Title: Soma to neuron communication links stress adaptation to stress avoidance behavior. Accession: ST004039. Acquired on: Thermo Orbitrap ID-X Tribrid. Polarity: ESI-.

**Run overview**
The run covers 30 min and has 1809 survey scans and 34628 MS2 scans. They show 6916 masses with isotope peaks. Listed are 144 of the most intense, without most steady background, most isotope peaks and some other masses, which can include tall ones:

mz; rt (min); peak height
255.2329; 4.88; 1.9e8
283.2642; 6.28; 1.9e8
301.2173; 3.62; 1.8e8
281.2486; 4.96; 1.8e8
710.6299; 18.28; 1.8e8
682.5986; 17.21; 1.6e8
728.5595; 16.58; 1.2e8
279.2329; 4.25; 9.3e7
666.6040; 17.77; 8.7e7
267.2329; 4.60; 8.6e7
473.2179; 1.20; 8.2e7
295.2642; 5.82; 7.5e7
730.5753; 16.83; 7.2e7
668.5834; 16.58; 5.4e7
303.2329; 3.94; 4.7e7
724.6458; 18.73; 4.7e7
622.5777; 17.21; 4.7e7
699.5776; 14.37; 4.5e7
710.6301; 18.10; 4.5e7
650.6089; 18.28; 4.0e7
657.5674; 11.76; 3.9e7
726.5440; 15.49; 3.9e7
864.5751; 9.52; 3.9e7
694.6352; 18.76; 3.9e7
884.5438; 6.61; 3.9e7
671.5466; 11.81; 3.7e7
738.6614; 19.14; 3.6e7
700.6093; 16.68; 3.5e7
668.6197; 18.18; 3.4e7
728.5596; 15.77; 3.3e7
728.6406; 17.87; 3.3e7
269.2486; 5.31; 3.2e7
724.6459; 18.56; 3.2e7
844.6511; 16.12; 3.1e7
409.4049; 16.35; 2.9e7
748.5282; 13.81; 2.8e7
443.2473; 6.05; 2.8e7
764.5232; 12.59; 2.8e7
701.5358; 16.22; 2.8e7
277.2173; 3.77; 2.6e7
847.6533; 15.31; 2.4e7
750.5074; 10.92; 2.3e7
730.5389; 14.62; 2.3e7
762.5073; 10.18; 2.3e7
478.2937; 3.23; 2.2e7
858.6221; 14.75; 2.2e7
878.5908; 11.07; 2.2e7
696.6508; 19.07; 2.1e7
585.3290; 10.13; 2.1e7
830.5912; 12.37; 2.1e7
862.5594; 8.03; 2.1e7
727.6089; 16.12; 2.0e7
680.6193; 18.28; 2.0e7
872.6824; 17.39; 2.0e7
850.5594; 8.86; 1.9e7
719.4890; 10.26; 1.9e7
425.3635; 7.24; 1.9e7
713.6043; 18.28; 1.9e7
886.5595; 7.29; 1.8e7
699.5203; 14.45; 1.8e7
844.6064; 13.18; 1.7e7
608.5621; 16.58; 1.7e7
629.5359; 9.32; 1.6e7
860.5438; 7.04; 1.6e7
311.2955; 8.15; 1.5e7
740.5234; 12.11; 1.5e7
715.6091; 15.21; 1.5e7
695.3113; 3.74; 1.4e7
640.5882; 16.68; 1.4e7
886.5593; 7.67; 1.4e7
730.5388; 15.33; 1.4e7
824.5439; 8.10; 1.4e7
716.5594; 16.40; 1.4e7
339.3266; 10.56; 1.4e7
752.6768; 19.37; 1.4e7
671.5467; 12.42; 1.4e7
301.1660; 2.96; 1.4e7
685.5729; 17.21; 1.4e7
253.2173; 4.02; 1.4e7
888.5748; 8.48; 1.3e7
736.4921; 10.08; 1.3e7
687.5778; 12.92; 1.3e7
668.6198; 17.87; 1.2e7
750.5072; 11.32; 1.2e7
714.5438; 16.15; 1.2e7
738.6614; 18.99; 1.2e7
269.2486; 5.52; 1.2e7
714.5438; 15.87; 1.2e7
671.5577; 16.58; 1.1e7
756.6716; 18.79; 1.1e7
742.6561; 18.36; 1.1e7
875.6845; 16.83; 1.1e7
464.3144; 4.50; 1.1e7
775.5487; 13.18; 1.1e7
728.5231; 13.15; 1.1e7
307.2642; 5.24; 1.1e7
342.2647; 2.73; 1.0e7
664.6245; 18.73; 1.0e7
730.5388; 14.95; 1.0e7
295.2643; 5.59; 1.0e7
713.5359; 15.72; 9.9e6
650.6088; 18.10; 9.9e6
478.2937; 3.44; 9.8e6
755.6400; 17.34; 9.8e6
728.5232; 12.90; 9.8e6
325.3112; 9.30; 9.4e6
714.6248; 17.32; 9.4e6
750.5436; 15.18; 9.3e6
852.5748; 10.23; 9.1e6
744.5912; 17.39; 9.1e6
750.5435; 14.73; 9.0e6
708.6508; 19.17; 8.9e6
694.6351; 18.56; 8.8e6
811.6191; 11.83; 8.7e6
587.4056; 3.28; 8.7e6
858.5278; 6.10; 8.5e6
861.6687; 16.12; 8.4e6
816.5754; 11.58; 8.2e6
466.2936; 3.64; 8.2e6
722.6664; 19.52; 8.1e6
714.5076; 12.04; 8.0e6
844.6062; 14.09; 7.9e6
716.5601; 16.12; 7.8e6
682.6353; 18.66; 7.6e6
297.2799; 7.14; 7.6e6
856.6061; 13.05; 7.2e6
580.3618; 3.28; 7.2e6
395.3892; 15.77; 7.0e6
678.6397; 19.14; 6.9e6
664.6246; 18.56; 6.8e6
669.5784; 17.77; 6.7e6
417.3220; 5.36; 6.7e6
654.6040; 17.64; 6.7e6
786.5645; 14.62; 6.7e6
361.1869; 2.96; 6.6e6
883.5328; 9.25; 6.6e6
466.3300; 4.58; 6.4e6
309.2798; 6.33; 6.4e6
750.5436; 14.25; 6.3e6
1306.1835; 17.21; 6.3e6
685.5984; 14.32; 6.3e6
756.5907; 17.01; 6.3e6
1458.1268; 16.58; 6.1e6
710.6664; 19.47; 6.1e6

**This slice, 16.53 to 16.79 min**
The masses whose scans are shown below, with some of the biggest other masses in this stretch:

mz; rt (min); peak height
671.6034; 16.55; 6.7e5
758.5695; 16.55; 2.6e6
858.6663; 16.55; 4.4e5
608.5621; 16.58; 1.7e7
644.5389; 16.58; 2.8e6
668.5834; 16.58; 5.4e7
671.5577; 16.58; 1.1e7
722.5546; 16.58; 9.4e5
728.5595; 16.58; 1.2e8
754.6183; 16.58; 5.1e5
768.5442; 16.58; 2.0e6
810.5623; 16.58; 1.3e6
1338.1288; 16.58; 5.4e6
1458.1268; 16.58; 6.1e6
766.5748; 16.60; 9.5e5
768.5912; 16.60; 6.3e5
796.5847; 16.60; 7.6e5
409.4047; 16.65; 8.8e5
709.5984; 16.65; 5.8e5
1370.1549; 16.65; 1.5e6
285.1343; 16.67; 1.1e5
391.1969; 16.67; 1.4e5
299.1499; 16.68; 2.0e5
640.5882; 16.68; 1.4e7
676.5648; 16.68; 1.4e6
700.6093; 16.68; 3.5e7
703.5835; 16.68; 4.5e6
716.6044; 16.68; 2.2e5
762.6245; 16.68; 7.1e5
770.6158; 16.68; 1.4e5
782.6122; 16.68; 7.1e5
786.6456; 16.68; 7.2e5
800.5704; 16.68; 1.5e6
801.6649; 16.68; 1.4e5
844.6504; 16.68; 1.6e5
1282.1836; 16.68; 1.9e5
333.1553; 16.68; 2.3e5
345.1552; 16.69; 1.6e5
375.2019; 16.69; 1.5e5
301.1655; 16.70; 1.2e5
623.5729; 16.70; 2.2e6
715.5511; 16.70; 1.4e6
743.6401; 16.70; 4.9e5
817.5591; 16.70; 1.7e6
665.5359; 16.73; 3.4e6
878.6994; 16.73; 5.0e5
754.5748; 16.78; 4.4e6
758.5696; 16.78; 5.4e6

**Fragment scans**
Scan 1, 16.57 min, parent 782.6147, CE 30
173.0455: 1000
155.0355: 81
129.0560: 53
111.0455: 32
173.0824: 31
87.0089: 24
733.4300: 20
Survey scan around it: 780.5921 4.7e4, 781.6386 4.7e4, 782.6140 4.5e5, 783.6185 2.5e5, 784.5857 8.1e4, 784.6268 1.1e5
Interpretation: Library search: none. No formula scored well.

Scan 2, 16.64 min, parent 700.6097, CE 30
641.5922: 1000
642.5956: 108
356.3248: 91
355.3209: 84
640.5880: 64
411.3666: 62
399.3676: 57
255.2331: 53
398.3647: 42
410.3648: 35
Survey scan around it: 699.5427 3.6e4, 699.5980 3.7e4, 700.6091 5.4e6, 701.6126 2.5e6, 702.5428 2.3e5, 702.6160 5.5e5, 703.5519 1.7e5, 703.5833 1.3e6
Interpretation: Tentative composition C41H82NO7-.

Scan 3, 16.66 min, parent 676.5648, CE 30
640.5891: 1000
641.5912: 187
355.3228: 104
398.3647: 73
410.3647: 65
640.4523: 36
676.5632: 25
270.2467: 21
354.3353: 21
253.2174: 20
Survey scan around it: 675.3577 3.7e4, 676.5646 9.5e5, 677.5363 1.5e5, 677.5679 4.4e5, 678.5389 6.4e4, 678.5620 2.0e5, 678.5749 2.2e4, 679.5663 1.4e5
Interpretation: Elutes with scan 2, and the two masses fit one molecule, C39H79NO5, as [M+CH3COO]- there and [M+Cl]- here. Lipid Cer 39:0;O4 (C39H79NO5, [M+Cl]-); chains and positions are not fixed. Estimated probability 0.92.
Peak assignments: 355.3228 = C22H43O3-; 398.3647 = C24H48NO3-; 640.5891 = C39H78NO5- (loss of HCl); 676.5632 = C39H79ClNO5- precursor

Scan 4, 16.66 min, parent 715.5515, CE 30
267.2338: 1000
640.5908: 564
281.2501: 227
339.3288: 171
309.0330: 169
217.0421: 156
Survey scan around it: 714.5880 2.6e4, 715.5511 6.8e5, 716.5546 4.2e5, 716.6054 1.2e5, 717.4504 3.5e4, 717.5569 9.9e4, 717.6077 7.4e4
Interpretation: Tentative composition C44H75O7-. This scan alone may not settle the call.

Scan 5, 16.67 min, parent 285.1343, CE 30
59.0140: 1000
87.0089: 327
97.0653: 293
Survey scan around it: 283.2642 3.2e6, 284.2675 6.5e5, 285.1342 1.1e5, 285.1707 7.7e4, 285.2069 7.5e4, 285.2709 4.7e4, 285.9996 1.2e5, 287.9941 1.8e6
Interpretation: Likely formula C14H22O6 ([M-H]-, ion C14H21O6-). Estimated probability 0.76. The spectrum may be mixed.
Peak assignments: 59.0140 = C2H3O2-; 87.0089 = C3H3O3-; 97.0653 = C6H9O-

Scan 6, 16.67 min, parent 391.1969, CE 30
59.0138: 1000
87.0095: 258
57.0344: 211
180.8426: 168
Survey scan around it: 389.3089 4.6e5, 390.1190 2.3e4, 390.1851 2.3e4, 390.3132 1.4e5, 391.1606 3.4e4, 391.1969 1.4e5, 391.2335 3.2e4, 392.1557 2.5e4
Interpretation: The ion is C18H31O9-. Estimated probability 0.92.
Peak assignments: 57.0344 = C3H5O-; 59.0138 = C2H3O2-; 87.0095 = C3H3O3-

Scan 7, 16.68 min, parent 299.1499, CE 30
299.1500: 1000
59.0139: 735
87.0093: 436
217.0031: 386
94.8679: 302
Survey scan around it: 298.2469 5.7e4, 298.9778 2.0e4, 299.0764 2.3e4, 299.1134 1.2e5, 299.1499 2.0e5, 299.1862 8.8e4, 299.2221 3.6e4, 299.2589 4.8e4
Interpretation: Tentative composition C15H23O6-. This scan alone may not settle the call. Estimated probability 0.84. The spectrum may be mixed.
Peak assignments: 59.0139 = C2H3O2-; 87.0093 = C3H3O3-; 299.1500 = C15H23O6- precursor

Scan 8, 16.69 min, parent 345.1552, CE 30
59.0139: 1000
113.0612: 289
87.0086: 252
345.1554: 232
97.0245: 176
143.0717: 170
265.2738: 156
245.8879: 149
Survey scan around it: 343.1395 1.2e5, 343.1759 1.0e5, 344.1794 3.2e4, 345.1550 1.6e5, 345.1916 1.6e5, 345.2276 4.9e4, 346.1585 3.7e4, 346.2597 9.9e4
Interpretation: The ion is C16H25O8-. Estimated probability 0.97.
Peak assignments: 59.0139 = C2H3O2-; 87.0086 = C3H3O3-; 113.0612 = C6H9O2-; 143.0717 = C7H11O3-; 345.1554 = C16H25O8- precursor

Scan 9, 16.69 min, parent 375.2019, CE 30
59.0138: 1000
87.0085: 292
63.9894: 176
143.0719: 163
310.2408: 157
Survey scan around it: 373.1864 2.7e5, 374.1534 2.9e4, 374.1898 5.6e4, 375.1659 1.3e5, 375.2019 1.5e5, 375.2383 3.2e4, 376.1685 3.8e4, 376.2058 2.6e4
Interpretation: The ion is C18H31O8-. Estimated probability 0.98.
Peak assignments: 59.0138 = C2H3O2-; 87.0085 = C3H3O3-; 143.0719 = C7H11O3-

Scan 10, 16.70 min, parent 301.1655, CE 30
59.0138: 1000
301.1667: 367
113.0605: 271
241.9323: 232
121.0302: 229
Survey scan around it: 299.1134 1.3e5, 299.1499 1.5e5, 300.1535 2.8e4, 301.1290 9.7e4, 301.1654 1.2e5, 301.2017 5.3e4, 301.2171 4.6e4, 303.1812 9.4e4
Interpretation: The ion is C15H25O6-. Estimated probability 0.94.
Peak assignments: 59.0138 = C2H3O2-; 113.0605 = C6H9O2-; 121.0302 = C7H5O2-; 301.1667 = C15H25O6- precursor

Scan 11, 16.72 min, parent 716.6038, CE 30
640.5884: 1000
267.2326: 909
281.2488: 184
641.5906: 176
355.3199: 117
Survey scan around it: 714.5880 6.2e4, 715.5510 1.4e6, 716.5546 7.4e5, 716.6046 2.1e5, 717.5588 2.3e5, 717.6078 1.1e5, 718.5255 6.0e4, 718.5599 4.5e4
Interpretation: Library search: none. Formula candidates: C41H82NO8-, score 0.91. Under C41H82NO8-: fragment formulas: 640.5884 C39H78NO5-, 281.2488 C18H33O2-, 267.2326 C17H31O2-. The spectrum may be mixed.

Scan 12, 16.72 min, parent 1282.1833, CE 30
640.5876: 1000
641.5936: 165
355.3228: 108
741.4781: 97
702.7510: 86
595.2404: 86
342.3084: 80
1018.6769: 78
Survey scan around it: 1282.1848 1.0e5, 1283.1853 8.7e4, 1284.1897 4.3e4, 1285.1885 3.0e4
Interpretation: Elutes with scan 3, and the two masses fit one molecule, C39H79NO5, as [M+Cl]- there and [2M-H]- here. So this ion is probably C78H157N2O10-.

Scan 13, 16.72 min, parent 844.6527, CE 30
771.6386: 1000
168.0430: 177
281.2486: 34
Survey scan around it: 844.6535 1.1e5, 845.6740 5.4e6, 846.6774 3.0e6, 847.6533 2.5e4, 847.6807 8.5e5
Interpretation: Tentative composition C47H90NO11-. Another ion of the same compound would help confirm this.

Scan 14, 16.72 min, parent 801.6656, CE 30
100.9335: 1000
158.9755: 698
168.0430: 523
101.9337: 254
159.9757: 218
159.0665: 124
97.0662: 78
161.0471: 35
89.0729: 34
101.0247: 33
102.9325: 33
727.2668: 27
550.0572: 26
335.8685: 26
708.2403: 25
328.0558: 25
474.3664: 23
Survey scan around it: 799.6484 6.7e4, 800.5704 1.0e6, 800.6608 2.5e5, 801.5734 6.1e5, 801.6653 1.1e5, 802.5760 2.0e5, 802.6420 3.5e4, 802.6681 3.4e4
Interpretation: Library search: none. No formula scored well. The spectrum may be mixed.

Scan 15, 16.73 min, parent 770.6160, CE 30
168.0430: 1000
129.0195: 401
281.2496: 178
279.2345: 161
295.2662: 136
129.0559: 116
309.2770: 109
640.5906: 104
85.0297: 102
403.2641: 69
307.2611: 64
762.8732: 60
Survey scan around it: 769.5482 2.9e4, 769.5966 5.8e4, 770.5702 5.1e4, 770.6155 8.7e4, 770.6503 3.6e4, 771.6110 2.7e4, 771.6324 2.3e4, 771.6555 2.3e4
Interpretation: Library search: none. No formula scored well. The spectrum may be mixed.

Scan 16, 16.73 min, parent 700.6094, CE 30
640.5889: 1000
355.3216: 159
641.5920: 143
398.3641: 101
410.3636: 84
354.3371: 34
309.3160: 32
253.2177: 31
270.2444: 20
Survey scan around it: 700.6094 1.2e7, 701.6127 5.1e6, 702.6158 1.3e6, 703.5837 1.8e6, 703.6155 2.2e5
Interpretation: Lipid Cer 39:0;O4 (C39H79NO5, [M+CH3COO]-); chains and positions are not fixed. Estimated probability 0.96.
Peak assignments: 355.3216 = C22H43O3-; 398.3641 = C24H48NO3-; 410.3636 = C25H48NO3-; 640.5889 = C39H78NO5- (loss of C2H4O2)

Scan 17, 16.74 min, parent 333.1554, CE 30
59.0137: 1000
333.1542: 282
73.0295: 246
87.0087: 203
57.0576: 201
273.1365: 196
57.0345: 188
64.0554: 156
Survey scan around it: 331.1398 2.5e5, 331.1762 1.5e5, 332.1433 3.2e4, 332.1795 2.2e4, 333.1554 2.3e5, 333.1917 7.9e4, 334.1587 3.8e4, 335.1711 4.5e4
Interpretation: Tentative composition C15H25O8-. Estimated probability 0.57.
Peak assignments: 57.0345 = C3H5O-; 59.0137 = C2H3O2-; 73.0295 = C3H5O2-; 87.0087 = C3H3O3-; 333.1542 = C15H25O8- precursor

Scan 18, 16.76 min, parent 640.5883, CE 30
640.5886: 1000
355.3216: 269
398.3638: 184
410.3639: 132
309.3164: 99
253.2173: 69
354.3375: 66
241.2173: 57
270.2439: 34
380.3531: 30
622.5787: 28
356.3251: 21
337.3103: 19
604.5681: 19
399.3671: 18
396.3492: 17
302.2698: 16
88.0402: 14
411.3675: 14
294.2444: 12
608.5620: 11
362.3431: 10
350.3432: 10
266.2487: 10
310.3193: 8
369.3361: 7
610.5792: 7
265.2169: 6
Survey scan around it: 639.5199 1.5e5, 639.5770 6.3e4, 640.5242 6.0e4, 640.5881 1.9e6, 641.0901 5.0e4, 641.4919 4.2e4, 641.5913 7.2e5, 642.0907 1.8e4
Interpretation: Elutes with scan 3, and together they fit one molecule, C39H79NO5, as [M+Cl]- there and [M-H]- here. The ion is then C39H78NO5-.
Peak assignments: 88.0402 = C3H6NO2-; 241.2173 = C15H29O2-; 253.2173 = C16H29O2-; 270.2439 = C16H32NO2-; 294.2444 = C18H32NO2-; 302.2698 = C17H36NO3-; 309.3164 = C21H41O-; 337.3103 = C22H41O2-; 354.3375 = C22H44NO2-; 355.3216 = C22H43O3-; 380.3531 = C24H46NO2-; 396.3492 = C24H46NO3-; 398.3638 = C24H48NO3-; 410.3639 = C25H48NO3-; 604.5681 = C39H74NO3- (loss of 2 H2O); 608.5620 = C38H74NO4- (loss of CH4O); 622.5787 = C39H76NO4- (loss of H2O); 640.5886 = C39H78NO5- precursor

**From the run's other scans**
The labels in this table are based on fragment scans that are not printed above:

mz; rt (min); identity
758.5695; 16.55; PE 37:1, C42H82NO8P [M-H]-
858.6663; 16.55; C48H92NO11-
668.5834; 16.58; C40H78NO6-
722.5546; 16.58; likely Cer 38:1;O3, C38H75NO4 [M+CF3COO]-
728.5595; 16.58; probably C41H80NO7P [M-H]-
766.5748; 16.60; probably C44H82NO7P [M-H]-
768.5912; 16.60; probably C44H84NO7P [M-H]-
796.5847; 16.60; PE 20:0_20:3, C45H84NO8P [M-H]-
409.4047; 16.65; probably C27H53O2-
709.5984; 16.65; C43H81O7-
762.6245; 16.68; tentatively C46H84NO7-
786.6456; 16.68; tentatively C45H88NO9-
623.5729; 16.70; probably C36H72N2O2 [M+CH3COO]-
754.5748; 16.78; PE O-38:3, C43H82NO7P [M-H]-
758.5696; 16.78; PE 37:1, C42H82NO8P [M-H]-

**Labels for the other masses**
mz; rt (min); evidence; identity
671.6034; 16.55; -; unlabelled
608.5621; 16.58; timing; probably [M-H]- of the molecule that gives 722.5546 (likely Cer 38:1;O3)
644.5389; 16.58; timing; probably [M+Cl]- of the molecule that gives 722.5546 (likely Cer 38:1;O3)
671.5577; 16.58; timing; probably [M+NO3]- of the molecule that gives 722.5546 (likely Cer 38:1;O3)
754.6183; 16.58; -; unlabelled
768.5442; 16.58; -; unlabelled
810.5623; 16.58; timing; probably [M-H+CH3COONa]- of the molecule that gives 728.5595 (C41H80NO7P)
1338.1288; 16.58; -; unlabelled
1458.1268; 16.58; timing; probably [2M-H]- of the molecule that gives 728.5595 (C41H80NO7P)
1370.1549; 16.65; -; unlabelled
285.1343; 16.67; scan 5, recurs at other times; probably C14H22O6 [M-H]- (the spectrum may be mixed) (perhaps background, or a peak's tail)
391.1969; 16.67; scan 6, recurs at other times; C18H31O9- (perhaps background, or a peak's tail)
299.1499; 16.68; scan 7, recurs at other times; tentatively C15H23O6- (the spectrum may be mixed) (perhaps background, or a peak's tail)
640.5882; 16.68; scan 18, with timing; probably [M-H]- of the molecule that gives 700.6093 (Cer 39:0;O4)
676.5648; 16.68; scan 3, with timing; probably [M+Cl]- of the molecule that gives 700.6093 (Cer 39:0;O4)
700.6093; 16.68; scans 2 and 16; Cer 39:0;O4, C39H79NO5 [M+CH3COO]-
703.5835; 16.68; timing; probably [M+NO3]- of the molecule that gives 700.6093 (Cer 39:0;O4)
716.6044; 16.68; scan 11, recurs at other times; unlabelled (perhaps background, or a peak's tail)
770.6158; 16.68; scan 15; unlabelled
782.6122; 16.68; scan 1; unlabelled
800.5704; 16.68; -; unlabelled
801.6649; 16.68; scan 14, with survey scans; probably an isotope peak of 800.6608
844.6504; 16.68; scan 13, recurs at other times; tentatively C47H90NO11- (perhaps background, or a peak's tail)
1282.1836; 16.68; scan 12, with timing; probably [2M-H]- of the molecule that gives 700.6093 (Cer 39:0;O4)
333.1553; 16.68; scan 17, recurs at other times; tentatively C15H25O8- (perhaps background, or a peak's tail)
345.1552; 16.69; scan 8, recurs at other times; C16H25O8- (perhaps background, or a peak's tail)
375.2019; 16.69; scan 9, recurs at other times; C18H31O8- (perhaps background, or a peak's tail)
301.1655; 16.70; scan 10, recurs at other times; C15H25O6- (perhaps background, or a peak's tail)
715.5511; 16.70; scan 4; tentatively C44H75O7-
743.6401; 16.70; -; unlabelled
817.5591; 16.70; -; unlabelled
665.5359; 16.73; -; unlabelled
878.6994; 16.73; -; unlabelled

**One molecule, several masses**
- At 16.58 min, 4 masses probably come from one molecule, likely Cer 38:1;O3 (C38H75NO4): 722.5546 [M+CF3COO]-, 608.5621 [M-H]-, 644.5389 [M+Cl]- and 671.5577 [M+NO3]-.
- At 16.58 min, 3 masses probably come from one molecule, C41H80NO7P: 728.5595 [M-H]-, 810.5623 [M-H+CH3COONa]- and 1458.1268 [2M-H]-.
- At 16.68 min, 5 masses probably come from one molecule, Cer 39:0;O4 (C39H79NO5): 700.6093 [M+CH3COO]-, 640.5882 [M-H]-, 676.5648 [M+Cl]-, 703.5835 [M+NO3]- and 1282.1836 [2M-H]-.